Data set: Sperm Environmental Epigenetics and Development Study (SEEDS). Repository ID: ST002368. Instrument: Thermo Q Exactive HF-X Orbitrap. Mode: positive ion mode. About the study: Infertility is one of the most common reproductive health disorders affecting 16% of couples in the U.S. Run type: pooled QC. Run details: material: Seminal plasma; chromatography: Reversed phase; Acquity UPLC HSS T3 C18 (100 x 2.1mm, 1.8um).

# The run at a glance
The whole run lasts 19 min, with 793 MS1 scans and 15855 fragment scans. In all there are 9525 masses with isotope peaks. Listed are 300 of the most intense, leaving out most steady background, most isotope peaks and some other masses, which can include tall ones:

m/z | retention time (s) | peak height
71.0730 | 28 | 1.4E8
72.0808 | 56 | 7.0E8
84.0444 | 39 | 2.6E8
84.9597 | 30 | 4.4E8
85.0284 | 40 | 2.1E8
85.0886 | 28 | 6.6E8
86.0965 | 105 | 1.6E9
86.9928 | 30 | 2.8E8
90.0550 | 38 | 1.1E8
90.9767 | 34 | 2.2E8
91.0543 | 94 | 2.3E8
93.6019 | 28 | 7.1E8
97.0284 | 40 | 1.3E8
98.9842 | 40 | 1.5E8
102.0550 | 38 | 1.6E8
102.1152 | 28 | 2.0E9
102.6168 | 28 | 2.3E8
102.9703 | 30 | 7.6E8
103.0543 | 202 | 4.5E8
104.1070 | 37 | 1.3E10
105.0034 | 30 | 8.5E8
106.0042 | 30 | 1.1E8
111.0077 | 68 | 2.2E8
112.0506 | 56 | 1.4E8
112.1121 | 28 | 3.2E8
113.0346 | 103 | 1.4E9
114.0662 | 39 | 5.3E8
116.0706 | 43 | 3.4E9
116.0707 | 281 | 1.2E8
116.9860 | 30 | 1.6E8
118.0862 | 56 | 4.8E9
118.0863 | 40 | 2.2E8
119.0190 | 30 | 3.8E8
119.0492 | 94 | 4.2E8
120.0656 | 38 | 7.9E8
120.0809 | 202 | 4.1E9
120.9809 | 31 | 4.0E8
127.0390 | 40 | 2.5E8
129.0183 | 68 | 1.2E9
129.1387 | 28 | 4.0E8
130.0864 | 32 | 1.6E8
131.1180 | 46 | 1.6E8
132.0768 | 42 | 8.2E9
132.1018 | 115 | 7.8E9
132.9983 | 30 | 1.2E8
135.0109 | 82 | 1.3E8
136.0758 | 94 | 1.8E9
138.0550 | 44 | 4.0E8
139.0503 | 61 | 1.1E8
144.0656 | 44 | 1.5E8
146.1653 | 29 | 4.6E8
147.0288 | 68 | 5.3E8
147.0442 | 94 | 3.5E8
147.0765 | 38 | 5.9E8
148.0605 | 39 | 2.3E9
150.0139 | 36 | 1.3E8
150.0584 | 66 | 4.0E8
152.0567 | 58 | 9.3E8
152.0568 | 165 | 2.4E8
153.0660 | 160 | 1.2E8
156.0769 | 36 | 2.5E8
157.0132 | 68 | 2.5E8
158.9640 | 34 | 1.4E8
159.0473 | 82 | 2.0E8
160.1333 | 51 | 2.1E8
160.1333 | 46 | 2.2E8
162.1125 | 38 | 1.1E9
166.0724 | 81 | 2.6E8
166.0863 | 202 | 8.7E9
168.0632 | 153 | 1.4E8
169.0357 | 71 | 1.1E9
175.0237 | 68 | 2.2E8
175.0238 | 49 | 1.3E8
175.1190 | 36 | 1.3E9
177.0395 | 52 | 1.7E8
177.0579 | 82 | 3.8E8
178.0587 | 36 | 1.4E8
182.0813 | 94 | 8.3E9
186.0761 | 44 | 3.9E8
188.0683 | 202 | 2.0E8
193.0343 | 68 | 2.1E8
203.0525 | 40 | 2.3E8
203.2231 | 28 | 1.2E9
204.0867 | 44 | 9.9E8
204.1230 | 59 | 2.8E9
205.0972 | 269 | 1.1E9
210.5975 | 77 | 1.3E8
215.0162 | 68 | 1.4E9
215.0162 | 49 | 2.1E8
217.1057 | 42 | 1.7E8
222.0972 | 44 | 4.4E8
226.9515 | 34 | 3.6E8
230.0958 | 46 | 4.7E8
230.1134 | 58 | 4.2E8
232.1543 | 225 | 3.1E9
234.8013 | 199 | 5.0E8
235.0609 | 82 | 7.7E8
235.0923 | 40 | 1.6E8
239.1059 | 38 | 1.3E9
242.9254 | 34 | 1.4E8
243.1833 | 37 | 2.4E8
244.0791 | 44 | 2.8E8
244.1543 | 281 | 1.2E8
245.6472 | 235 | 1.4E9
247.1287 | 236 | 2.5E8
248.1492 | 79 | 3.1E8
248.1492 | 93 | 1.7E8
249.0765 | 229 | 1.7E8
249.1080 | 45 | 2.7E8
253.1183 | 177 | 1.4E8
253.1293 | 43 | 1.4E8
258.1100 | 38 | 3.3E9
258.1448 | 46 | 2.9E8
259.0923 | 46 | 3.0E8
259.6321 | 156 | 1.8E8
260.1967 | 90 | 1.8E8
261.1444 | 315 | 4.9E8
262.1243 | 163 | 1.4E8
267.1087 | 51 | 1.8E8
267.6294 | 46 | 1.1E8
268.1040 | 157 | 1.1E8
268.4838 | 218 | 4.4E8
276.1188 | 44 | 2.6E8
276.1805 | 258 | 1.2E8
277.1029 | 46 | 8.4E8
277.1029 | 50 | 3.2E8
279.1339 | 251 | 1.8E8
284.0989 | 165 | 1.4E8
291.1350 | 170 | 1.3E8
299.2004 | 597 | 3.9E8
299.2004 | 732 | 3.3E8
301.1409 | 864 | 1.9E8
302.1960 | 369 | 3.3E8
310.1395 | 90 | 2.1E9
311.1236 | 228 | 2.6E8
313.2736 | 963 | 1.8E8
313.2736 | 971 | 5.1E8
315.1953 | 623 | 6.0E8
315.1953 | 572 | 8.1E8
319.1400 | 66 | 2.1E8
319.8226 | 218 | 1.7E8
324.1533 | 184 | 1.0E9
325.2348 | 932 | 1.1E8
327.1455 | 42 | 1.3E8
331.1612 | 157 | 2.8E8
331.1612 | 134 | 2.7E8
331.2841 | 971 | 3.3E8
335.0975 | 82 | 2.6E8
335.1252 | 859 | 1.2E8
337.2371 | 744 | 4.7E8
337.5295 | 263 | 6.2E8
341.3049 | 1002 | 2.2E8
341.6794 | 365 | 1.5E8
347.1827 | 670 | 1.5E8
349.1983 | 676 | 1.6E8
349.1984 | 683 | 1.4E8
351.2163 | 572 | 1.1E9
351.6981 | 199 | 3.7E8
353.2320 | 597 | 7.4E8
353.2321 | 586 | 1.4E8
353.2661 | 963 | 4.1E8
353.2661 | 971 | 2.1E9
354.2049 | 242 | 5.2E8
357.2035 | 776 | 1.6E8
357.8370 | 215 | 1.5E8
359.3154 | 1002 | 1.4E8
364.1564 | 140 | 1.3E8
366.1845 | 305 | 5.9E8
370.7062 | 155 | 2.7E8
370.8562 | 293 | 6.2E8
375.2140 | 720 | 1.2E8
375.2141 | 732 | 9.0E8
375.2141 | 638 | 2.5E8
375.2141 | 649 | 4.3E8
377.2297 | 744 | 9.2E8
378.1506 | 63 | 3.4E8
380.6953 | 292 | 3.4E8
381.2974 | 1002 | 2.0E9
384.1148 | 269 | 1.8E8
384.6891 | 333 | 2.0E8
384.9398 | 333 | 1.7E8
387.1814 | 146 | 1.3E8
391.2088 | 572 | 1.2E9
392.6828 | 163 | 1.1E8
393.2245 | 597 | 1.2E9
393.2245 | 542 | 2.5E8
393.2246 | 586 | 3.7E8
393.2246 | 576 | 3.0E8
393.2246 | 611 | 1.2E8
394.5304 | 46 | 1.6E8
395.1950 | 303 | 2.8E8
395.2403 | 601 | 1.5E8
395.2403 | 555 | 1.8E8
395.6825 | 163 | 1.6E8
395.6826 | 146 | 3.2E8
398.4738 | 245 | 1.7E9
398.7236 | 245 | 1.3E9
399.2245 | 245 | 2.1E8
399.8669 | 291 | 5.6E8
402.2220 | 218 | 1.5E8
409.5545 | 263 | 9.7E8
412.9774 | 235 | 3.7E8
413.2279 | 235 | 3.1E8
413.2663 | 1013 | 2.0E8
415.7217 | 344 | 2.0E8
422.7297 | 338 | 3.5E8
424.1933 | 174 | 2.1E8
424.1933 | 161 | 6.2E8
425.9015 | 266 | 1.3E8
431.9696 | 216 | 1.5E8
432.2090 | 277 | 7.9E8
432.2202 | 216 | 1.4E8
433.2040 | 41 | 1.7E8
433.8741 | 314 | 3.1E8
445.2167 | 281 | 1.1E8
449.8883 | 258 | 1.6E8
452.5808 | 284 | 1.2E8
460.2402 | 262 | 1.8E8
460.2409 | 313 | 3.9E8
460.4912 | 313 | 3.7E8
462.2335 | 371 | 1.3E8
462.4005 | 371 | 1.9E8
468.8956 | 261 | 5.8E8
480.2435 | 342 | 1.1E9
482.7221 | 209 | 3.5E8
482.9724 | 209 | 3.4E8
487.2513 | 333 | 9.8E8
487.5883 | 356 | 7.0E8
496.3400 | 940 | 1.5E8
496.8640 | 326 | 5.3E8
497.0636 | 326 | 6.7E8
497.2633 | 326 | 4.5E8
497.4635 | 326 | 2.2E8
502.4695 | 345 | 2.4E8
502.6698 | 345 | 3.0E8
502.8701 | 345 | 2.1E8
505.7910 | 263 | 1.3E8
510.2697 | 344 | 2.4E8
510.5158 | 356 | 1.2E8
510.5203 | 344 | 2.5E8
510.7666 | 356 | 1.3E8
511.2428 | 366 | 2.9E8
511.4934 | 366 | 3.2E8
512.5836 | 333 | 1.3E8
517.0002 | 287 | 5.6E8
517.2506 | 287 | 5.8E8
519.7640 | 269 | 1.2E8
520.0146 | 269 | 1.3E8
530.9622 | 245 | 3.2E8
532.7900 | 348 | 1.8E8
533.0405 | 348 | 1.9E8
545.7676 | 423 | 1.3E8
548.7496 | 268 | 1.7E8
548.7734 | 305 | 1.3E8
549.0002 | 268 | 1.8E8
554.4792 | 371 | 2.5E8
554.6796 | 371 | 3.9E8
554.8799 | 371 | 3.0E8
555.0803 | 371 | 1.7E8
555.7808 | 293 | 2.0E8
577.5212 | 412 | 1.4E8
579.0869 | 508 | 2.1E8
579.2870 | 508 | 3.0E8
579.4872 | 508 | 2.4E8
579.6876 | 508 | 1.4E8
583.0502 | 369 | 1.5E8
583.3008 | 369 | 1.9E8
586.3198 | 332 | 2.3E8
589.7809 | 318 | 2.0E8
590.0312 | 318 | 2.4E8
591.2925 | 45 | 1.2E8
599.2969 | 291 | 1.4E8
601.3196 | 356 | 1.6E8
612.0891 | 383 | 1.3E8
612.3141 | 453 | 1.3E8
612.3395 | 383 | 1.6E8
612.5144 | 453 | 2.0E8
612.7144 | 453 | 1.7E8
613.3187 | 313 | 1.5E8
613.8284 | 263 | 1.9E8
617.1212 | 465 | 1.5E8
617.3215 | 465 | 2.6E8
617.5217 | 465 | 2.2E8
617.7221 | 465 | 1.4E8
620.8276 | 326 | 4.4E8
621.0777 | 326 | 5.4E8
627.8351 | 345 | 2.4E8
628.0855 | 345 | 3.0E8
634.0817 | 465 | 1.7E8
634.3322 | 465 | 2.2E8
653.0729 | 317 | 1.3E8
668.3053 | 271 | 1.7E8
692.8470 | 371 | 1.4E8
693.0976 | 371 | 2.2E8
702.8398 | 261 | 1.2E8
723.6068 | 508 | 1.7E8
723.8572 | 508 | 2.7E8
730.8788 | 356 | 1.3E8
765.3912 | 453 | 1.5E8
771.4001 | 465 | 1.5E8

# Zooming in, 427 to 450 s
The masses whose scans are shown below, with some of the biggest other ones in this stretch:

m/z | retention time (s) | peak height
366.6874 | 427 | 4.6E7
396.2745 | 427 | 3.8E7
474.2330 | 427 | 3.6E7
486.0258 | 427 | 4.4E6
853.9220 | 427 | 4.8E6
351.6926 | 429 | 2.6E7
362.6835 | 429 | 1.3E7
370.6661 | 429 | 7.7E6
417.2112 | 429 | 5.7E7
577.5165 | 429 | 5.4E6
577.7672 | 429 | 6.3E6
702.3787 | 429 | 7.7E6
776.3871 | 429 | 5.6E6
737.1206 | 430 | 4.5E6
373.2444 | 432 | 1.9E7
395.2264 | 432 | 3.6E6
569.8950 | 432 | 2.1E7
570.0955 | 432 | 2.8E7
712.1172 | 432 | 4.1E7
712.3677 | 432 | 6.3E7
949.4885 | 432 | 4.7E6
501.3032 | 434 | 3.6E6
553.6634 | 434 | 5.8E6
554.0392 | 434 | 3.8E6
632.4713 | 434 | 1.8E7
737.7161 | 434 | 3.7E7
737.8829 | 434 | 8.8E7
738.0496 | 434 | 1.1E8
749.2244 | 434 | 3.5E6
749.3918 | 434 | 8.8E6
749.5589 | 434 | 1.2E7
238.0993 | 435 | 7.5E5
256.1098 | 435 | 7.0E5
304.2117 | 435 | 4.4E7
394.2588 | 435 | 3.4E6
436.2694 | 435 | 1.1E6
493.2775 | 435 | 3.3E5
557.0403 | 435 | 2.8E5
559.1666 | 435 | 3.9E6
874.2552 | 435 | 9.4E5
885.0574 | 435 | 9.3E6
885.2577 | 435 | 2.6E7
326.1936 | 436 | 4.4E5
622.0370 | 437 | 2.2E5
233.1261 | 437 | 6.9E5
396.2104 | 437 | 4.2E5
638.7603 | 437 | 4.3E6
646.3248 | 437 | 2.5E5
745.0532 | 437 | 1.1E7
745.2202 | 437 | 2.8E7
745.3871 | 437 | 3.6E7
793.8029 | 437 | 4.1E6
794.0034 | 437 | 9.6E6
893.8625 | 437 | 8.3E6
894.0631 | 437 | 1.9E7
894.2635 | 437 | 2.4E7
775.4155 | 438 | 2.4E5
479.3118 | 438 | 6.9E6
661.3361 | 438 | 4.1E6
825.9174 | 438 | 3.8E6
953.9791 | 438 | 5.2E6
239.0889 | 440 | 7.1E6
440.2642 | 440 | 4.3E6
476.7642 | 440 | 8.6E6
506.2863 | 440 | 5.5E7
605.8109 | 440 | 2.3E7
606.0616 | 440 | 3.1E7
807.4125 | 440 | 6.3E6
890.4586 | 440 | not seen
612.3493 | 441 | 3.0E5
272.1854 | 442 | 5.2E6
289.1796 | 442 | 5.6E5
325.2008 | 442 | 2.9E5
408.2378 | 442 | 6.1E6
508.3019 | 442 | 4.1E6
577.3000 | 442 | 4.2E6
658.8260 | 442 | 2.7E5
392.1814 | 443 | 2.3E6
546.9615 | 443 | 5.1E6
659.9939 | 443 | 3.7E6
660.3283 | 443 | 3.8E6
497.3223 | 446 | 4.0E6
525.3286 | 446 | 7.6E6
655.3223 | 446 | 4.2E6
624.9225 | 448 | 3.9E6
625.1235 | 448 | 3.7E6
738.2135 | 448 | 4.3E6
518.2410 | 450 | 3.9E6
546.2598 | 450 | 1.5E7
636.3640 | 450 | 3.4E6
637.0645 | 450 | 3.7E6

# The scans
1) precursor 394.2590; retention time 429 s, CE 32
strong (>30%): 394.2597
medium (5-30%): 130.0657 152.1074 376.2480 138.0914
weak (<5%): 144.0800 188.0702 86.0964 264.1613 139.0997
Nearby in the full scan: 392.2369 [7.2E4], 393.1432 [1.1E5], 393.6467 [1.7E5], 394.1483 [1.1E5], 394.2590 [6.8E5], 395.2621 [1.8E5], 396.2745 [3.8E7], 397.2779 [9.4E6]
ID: The ion is C22H36NO5+. Confidence 0.98.

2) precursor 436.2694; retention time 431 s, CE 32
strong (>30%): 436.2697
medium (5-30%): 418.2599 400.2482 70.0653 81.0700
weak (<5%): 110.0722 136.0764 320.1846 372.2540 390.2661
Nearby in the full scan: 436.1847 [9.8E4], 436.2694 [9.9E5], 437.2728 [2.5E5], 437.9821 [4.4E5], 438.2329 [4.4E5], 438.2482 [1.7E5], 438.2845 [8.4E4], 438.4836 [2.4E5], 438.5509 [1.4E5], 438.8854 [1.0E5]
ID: The ion is C24H38NO6+. Confidence 0.99.

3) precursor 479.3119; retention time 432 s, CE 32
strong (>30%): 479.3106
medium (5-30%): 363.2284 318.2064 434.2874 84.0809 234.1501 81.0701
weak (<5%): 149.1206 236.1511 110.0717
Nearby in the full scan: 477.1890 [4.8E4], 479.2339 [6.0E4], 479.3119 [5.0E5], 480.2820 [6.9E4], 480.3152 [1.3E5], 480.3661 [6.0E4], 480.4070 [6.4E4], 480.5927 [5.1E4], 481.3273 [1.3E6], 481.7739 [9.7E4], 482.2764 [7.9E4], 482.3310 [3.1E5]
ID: The ion is C26H43N2O6+. Confidence 0.93.

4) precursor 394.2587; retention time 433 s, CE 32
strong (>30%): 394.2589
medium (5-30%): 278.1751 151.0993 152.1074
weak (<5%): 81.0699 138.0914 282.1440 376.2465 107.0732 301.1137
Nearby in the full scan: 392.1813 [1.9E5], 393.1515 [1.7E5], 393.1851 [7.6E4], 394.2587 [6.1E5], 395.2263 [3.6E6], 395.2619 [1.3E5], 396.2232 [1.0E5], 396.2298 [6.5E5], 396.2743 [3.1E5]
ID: The ion is C22H36NO5+. Confidence 0.99.

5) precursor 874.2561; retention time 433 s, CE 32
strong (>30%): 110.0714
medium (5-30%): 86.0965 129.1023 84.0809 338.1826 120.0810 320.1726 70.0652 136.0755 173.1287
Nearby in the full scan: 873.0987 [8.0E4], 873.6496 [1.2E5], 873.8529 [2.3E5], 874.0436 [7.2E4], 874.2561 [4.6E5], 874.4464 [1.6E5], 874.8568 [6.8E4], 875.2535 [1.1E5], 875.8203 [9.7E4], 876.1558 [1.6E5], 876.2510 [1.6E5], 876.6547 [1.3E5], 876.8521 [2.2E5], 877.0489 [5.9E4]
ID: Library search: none. No confident formula. Small ions: 129.1023 C6H13N2O+, 120.0810 C8H10N+, 110.0714 C5H8N3+, 86.0965 C5H12N+, 84.0809 C5H10N+. Possible markers: 110.0714 (histidine immonium), 86.0965 (leucine or isoleucine immonium). The spectrum may be mixed.

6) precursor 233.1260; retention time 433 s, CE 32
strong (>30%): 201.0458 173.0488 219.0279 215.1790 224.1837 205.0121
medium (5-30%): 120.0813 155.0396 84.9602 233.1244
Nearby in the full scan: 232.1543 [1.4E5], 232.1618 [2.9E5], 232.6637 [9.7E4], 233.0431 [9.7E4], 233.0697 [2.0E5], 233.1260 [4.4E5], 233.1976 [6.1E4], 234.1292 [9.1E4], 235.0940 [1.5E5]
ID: The ion is C11H18N2NaO2+. This ion alone may not settle the call. Some main peaks are unassigned, so the spectrum may be mixed. The spectrum may be mixed.

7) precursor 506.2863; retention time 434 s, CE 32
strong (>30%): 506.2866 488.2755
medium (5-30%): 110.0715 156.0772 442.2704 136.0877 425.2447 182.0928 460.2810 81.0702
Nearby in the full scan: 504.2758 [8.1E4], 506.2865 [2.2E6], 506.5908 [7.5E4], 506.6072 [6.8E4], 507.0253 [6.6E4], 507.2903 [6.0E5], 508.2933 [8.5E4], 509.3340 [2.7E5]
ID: Likely formula C26H39N3O7 ([M+H]+, ion C26H40N3O7+). Confidence 0.80.

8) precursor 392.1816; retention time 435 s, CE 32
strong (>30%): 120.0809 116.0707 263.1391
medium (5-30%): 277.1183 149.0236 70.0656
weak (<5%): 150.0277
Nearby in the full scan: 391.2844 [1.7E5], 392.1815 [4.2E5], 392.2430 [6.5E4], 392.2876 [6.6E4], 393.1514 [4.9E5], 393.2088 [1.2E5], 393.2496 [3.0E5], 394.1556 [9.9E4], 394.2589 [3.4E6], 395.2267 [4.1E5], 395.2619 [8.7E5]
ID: Likely formula C19H25N3O6 ([M+H]+, ion C19H26N3O6+). Confidence 1.00. Class: Carboxylic acids and derivatives.
Ranked candidates for C19H25N3O6 [M+H]+: NC(CCC(=O)NC(Cc1ccccc1)C(=O)N1CCCC1C(=O)O)C(=O)O (in silico) 20% | none of these 80%

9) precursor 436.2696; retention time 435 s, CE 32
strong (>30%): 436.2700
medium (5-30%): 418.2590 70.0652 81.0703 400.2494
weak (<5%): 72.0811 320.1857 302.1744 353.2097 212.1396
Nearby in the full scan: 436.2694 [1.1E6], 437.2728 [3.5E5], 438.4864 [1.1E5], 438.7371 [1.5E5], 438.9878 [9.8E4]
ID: The ion is C24H38NO6+. Confidence 0.99.

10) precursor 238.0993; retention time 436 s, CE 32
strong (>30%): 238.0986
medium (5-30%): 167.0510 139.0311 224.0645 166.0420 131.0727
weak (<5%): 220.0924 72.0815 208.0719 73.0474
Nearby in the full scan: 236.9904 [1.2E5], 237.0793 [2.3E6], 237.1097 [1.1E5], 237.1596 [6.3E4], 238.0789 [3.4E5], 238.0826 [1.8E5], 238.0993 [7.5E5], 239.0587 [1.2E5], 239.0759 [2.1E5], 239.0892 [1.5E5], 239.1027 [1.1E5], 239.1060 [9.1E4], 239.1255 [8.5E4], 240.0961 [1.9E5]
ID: The ion is C13H17ClNO+.

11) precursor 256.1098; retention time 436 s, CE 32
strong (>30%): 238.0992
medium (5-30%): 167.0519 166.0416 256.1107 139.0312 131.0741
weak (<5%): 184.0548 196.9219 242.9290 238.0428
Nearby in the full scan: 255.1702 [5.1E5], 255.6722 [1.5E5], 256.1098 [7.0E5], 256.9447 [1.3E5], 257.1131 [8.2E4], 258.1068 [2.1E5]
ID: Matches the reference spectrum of Radafaxine. Formula C13H18ClNO2, ion [M+H]+, structure CC1NC(C)(C)COC1(O)c1cccc(Cl)c1. The isomer hydroxybupropion (CC(NC(C)(C)CO)C(=O)c1cccc(Cl)c1) fits about as well. (Organoheterocyclic compounds / Oxazinanes)

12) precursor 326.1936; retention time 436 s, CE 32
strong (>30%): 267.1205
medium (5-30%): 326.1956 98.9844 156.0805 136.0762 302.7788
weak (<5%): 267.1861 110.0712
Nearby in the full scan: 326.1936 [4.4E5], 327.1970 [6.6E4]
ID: A weak lead: CAR 8:0;O, C15H29NO5, [M+Na]+. Confidence 0.52.

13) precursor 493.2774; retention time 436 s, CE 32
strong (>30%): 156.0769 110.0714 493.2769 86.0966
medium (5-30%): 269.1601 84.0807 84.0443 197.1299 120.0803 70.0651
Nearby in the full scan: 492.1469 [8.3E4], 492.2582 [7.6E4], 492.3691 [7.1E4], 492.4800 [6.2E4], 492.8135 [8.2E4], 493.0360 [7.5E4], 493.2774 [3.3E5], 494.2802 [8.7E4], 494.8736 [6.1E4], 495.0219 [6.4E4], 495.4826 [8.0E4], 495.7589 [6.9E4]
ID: Best ion formula, uncertain: C23H37N6O6+. Confidence 0.54.

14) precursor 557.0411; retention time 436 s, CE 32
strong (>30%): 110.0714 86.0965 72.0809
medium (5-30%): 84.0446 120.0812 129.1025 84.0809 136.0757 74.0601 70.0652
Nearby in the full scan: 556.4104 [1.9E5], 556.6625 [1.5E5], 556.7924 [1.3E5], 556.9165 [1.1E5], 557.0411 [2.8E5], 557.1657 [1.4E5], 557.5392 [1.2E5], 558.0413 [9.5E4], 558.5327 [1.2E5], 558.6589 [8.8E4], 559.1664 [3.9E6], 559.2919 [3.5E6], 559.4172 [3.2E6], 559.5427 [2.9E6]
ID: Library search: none. No confident formula. Small ions: 120.0812 C8H10N+, 110.0714 C5H8N3+, 86.0965 C5H12N+, 84.0446 C4H6NO+, 72.0809 C4H10N+. Possible markers: 120.0812 (phenylalanine immonium), 110.0714 (histidine immonium), 86.0965 (leucine or isoleucine immonium). The spectrum may be mixed.

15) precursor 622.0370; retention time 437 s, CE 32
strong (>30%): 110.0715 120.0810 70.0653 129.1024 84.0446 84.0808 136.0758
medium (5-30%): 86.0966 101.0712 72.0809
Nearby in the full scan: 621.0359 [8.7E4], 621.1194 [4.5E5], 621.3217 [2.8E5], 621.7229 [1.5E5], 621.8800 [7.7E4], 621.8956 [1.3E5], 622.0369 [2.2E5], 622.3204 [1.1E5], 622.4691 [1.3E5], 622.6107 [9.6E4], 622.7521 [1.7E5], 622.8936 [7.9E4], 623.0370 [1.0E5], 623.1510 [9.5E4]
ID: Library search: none. No confident formula. Small ions: 129.1024 C6H13N2O+, 120.0810 C8H10N+, 110.0715 C5H8N3+, 84.0446 C4H6NO+, 70.0653 C4H8N+. Possible markers: 120.0810 (phenylalanine immonium), 110.0715 (histidine immonium), 84.0446 (glutamate or glutamine fragment). The spectrum may be mixed.

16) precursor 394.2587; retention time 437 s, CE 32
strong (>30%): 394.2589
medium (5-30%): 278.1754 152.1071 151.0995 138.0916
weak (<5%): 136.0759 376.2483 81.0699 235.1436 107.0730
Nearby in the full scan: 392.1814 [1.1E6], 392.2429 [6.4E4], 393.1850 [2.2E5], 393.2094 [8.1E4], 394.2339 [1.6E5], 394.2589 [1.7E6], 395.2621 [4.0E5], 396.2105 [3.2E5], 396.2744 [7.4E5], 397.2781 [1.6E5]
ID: The ion is C22H36NO5+. Confidence 0.99.

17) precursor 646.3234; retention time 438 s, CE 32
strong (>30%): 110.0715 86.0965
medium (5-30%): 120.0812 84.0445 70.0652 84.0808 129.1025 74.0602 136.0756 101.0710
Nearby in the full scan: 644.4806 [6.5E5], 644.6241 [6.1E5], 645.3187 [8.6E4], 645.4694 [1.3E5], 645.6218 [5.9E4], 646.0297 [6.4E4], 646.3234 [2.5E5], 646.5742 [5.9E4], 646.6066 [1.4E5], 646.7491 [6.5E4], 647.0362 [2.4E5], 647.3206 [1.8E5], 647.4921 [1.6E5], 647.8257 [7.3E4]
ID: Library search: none. Formula candidates: C35H44N5O7+, score 0.19. Small ions: 120.0812 C8H10N+, 110.0715 C5H8N3+, 86.0965 C5H12N+, 84.0445 C4H6NO+, 70.0652 C4H8N+. Possible markers: 120.0812 (phenylalanine immonium), 110.0715 (histidine immonium), 86.0965 (leucine or isoleucine immonium). The spectrum may be mixed.

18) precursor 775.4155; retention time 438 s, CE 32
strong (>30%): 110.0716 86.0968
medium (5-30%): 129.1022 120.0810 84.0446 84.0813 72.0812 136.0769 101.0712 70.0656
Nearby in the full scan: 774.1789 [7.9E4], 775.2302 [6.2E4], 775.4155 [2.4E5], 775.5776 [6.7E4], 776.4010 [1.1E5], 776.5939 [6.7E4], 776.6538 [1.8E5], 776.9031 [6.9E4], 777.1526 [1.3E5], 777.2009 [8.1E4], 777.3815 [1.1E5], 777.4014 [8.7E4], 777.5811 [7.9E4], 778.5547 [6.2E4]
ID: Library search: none. No confident formula. Small ions: 129.1022 C6H13N2O+, 120.0810 C8H10N+, 110.0716 C5H8N3+, 86.0968 C5H12N+, 84.0446 C4H6NO+. Possible markers: 120.0810 (phenylalanine immonium), 110.0716 (histidine immonium), 86.0968 (leucine or isoleucine immonium).

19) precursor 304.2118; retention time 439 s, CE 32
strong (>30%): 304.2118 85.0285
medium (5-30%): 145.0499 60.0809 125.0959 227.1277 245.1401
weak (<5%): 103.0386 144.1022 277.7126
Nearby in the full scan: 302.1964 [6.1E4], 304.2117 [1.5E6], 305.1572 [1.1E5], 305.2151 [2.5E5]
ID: acylcarnitine; CAR 8:0;O; C15H29NO5; [M+H]+. The places of the oxygens and of any double bond are not determined.

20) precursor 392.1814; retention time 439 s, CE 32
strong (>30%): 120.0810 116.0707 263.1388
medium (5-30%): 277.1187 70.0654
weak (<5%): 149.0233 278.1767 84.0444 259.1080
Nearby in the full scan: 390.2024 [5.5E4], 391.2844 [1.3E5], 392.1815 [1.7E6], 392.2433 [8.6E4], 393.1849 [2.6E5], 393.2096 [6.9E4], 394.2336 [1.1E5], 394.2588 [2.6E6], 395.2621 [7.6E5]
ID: Likely formula C19H25N3O6 ([M+H]+, ion C19H26N3O6+). Confidence 1.00. Class: Carboxylic acids and derivatives.
Ranked candidates for C19H25N3O6 [M+H]+: NC(CCC(=O)NC(Cc1ccccc1)C(=O)N1CCCC1C(=O)O)C(=O)O (in silico) 20% | none of these 80%

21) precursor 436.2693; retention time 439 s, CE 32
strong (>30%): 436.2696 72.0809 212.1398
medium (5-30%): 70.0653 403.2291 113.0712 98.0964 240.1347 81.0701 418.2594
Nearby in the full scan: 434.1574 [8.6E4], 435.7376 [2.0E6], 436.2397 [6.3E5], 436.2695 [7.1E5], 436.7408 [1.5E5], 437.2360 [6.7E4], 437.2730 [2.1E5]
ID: The ion is C24H38NO6+. A better scan would help confirm this. The spectrum may be mixed.

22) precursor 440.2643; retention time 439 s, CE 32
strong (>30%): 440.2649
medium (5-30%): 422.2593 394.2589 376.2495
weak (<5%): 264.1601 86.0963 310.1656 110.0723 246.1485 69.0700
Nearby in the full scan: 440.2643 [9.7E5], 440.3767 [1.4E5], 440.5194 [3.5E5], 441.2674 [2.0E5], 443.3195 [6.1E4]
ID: The ion is C23H38NO7+. Confidence 0.93.

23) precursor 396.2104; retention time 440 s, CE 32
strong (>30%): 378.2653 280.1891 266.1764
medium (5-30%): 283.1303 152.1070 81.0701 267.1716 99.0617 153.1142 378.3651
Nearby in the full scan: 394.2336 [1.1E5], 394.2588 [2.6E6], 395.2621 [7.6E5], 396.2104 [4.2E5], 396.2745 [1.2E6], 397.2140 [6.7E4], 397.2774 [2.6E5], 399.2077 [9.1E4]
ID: Likely formula C17H31N3O6 ([M+Na]+, ion C17H31N3NaO6+). A better scan would help confirm this. Confidence 0.93. The spectrum may be mixed.

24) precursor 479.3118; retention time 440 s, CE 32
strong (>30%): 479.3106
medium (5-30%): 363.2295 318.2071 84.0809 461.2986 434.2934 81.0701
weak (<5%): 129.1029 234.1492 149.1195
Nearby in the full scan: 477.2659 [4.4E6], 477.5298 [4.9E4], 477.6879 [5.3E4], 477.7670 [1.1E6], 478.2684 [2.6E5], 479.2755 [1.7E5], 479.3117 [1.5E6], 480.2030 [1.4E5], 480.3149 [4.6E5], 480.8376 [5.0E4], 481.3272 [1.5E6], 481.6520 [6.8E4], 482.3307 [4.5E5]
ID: The ion is C26H43N2O6+. Confidence 0.93.

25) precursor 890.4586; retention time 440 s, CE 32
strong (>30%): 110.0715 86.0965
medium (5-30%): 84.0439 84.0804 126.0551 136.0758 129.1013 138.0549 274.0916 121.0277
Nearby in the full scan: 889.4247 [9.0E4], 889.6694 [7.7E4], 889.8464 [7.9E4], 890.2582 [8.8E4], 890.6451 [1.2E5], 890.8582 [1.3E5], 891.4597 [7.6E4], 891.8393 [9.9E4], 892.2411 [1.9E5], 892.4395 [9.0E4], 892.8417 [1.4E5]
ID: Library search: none. No confident formula. Small ions: 126.0551 C6H8NO2+, 110.0715 C5H8N3+, 86.0965 C5H12N+, 84.0804 C5H10N+, 84.0439 C4H6NO+. Possible markers: 110.0715 (histidine immonium), 86.0965 (leucine or isoleucine immonium), 84.0804 (lysine or pipecolate immonium).

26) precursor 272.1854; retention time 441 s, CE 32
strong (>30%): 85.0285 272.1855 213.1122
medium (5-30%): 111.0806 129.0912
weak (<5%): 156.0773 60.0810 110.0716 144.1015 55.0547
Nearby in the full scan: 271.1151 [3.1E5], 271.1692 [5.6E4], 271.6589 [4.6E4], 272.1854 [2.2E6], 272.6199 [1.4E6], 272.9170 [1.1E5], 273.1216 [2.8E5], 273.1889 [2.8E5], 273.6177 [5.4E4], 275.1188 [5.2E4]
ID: CAR 7:1, C14H25NO4, [M+H]+; acylcarnitine by its class-specific fragments.

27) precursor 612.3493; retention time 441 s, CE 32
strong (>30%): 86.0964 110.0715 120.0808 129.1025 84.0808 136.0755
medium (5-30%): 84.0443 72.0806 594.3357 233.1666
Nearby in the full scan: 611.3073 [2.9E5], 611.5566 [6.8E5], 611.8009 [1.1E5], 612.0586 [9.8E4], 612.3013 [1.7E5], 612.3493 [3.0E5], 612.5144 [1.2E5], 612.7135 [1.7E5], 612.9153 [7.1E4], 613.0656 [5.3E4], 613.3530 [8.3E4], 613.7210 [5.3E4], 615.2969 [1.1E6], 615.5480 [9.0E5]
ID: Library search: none. No confident formula. Small ions: 129.1025 C6H13N2O+, 120.0808 C8H10N+, 110.0715 C5H8N3+, 86.0964 C5H12N+, 84.0808 C5H10N+. Possible markers: 120.0808 (phenylalanine immonium), 110.0715 (histidine immonium), 86.0964 (leucine or isoleucine immonium). The spectrum may be mixed.

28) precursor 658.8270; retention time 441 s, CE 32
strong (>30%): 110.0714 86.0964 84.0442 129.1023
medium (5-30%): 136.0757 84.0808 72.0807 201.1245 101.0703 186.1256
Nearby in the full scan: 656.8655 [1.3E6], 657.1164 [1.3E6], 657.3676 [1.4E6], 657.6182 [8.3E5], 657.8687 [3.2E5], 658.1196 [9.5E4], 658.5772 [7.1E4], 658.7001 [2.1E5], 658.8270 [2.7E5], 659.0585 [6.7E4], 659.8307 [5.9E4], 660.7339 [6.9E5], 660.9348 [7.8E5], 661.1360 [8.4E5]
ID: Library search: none. No confident formula. Small ions: 136.0757 C8H10NO+, 129.1023 C6H13N2O+, 110.0714 C5H8N3+, 86.0964 C5H12N+, 84.0442 C4H6NO+. Possible markers: 136.0757 (tyrosine immonium), 110.0714 (histidine immonium), 86.0964 (leucine or isoleucine immonium). The spectrum may be mixed.

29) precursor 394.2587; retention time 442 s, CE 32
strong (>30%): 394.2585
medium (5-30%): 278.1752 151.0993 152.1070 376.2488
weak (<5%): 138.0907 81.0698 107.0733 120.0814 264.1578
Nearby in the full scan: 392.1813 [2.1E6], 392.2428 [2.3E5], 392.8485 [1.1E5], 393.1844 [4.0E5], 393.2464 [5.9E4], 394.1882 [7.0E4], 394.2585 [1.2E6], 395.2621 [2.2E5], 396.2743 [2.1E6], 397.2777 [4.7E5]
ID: The ion is C22H36NO5+. Confidence 0.99.

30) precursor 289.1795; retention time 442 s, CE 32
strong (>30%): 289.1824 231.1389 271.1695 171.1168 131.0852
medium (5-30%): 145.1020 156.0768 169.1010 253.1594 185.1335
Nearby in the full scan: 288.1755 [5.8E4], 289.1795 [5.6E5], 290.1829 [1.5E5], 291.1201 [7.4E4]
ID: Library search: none. Formula candidates: C18H25O3+, score 0.94. Neutral losses: H2O to 271.1695, 2 H2O to 253.1594. Small ions: 171.1168 C13H15+, 169.1010 C13H13+, 131.0852 C10H11+.

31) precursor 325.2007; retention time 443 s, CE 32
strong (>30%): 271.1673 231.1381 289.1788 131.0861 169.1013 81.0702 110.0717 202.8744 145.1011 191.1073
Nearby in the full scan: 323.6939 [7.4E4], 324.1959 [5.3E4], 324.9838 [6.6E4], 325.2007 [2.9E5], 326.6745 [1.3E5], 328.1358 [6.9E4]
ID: Best ion formula, uncertain: C18H29O5+. This ion alone may not settle the call. Confidence 0.81.

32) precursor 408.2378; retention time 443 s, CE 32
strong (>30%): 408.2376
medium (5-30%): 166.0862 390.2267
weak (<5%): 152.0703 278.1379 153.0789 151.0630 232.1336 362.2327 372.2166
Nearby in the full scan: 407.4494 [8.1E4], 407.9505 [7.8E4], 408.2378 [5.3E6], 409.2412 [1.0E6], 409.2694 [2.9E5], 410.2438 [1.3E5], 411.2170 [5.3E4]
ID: Likely formula C22H33NO6 ([M+H]+, ion C22H34NO6+). Confidence 0.87.

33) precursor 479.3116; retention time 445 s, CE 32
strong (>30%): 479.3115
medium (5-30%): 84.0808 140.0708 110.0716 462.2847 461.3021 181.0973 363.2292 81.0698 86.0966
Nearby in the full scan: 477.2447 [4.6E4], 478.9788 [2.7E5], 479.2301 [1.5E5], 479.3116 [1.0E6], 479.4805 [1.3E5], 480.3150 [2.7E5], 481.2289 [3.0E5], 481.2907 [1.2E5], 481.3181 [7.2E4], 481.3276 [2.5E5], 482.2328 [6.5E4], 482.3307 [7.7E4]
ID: The ion is C26H43N2O6+. Confidence 0.95.

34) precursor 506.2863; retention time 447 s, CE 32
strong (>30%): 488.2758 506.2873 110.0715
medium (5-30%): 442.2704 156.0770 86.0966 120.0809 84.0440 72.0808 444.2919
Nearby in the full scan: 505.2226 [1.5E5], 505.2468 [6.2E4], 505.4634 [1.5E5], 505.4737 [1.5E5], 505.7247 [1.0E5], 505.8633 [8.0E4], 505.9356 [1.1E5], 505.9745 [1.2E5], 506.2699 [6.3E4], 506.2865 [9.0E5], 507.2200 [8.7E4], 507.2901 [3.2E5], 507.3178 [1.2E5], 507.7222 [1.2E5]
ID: Likely formula C26H39N3O7 ([M+H]+, ion C26H40N3O7+). Confidence 0.77.

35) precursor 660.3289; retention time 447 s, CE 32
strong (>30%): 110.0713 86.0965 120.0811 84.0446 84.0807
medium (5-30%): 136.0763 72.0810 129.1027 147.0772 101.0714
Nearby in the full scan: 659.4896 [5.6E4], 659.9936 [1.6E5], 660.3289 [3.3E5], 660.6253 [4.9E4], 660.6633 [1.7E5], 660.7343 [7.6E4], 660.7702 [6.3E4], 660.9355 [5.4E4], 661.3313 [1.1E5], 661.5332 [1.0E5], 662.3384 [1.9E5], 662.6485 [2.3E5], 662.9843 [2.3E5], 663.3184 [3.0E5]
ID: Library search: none. No confident formula. Small ions: 120.0811 C8H10N+, 110.0713 C5H8N3+, 86.0965 C5H12N+, 84.0807 C5H10N+, 84.0446 C4H6NO+. Possible markers: 120.0811 (phenylalanine immonium), 110.0713 (histidine immonium), 86.0965 (leucine or isoleucine immonium). The spectrum may be mixed.

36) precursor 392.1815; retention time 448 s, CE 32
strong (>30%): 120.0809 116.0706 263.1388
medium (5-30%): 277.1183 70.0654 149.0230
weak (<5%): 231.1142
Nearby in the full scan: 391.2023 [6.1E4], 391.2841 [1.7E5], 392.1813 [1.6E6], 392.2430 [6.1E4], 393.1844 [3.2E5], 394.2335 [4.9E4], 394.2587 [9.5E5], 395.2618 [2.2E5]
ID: Likely formula C19H25N3O6 ([M+H]+, ion C19H26N3O6+). Confidence 1.00. Class: Carboxylic acids and derivatives.
Ranked candidates for C19H25N3O6 [M+H]+: NC(CCC(=O)NC(Cc1ccccc1)C(=O)N1CCCC1C(=O)O)C(=O)O (in silico) 20% | none of these 80%

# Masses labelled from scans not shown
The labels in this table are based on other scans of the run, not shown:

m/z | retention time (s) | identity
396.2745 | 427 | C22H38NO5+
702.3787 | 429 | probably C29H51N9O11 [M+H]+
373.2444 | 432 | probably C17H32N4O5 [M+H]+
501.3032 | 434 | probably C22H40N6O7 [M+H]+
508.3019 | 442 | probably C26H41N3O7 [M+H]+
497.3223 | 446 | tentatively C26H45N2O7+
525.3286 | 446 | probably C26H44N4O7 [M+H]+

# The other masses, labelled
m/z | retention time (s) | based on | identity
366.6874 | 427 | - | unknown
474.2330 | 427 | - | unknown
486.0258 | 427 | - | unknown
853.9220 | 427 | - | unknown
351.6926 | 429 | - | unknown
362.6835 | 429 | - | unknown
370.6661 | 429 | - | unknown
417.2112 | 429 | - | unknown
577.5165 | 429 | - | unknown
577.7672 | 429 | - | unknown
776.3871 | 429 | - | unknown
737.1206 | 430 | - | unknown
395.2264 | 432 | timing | probably [M+Na]+ of the molecule that gives 373.2444 (C17H32N4O5)
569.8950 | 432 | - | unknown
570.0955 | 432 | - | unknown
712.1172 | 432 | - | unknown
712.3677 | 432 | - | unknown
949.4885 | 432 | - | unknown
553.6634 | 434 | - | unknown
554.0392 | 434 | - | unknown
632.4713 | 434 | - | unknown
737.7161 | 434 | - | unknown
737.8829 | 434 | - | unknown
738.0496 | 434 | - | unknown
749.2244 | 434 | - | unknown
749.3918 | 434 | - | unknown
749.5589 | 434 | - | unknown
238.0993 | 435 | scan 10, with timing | probably [M+H-H2O]+ of the molecule that gives 256.1098 (putatively Radafaxine or an isomer)
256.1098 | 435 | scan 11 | putatively Radafaxine or an isomer, C13H18ClNO2 [M+H]+
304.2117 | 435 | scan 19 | CAR 8:0;O, C15H29NO5 [M+H]+
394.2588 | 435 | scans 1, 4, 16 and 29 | C22H36NO5+
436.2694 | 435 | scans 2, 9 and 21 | C24H38NO6+
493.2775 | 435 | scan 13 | tentatively C23H37N6O6+
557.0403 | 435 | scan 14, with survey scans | probably an isotope peak of 554.0392
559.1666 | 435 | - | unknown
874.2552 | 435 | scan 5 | unknown
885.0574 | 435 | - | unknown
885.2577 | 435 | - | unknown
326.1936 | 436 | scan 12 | tentatively CAR 8:0;O, C15H29NO5 [M+Na]+
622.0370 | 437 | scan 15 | unknown
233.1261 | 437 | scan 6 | probably C11H18N2NaO2+ (the spectrum may be mixed)
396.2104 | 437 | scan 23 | probably C17H31N3O6 [M+Na]+ (the spectrum may be mixed)
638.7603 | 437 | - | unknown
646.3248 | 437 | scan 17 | unknown
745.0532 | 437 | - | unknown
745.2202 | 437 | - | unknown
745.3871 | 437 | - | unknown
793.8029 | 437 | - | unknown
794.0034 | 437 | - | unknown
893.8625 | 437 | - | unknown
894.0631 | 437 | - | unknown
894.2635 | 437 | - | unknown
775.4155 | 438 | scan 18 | unknown
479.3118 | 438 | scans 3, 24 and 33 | C26H43N2O6+
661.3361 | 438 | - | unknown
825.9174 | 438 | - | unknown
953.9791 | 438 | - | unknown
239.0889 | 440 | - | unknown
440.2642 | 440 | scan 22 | C23H38NO7+
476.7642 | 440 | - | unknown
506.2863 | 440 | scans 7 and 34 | probably C26H39N3O7 [M+H]+
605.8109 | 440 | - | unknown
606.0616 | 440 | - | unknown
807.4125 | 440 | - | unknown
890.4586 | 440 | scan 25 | unknown
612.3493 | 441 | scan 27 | unknown
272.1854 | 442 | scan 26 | CAR 7:1, C14H25NO4 [M+H]+
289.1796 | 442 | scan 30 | unknown
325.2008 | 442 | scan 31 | tentatively C18H29O5+
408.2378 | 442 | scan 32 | probably C22H33NO6 [M+H]+
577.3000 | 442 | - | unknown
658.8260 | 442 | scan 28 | unknown
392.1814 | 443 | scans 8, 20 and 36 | probably C19H25N3O6 [M+H]+
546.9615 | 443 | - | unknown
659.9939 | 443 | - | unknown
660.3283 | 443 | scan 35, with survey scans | probably an isotope peak of 659.9939
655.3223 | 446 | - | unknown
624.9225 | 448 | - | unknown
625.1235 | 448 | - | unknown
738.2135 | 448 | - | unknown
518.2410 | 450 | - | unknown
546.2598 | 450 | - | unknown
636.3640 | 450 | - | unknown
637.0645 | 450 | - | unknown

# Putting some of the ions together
- At 432 s, 2 masses probably come from one molecule, C17H32N4O5: 373.2444 [M+H]+ and 395.2264 [M+Na]+.
- At 435 s, 2 masses probably come from one molecule, putatively Radafaxine or an isomer (C13H18ClNO2): 256.1098 [M+H]+ and 238.0993 [M+H-H2O]+.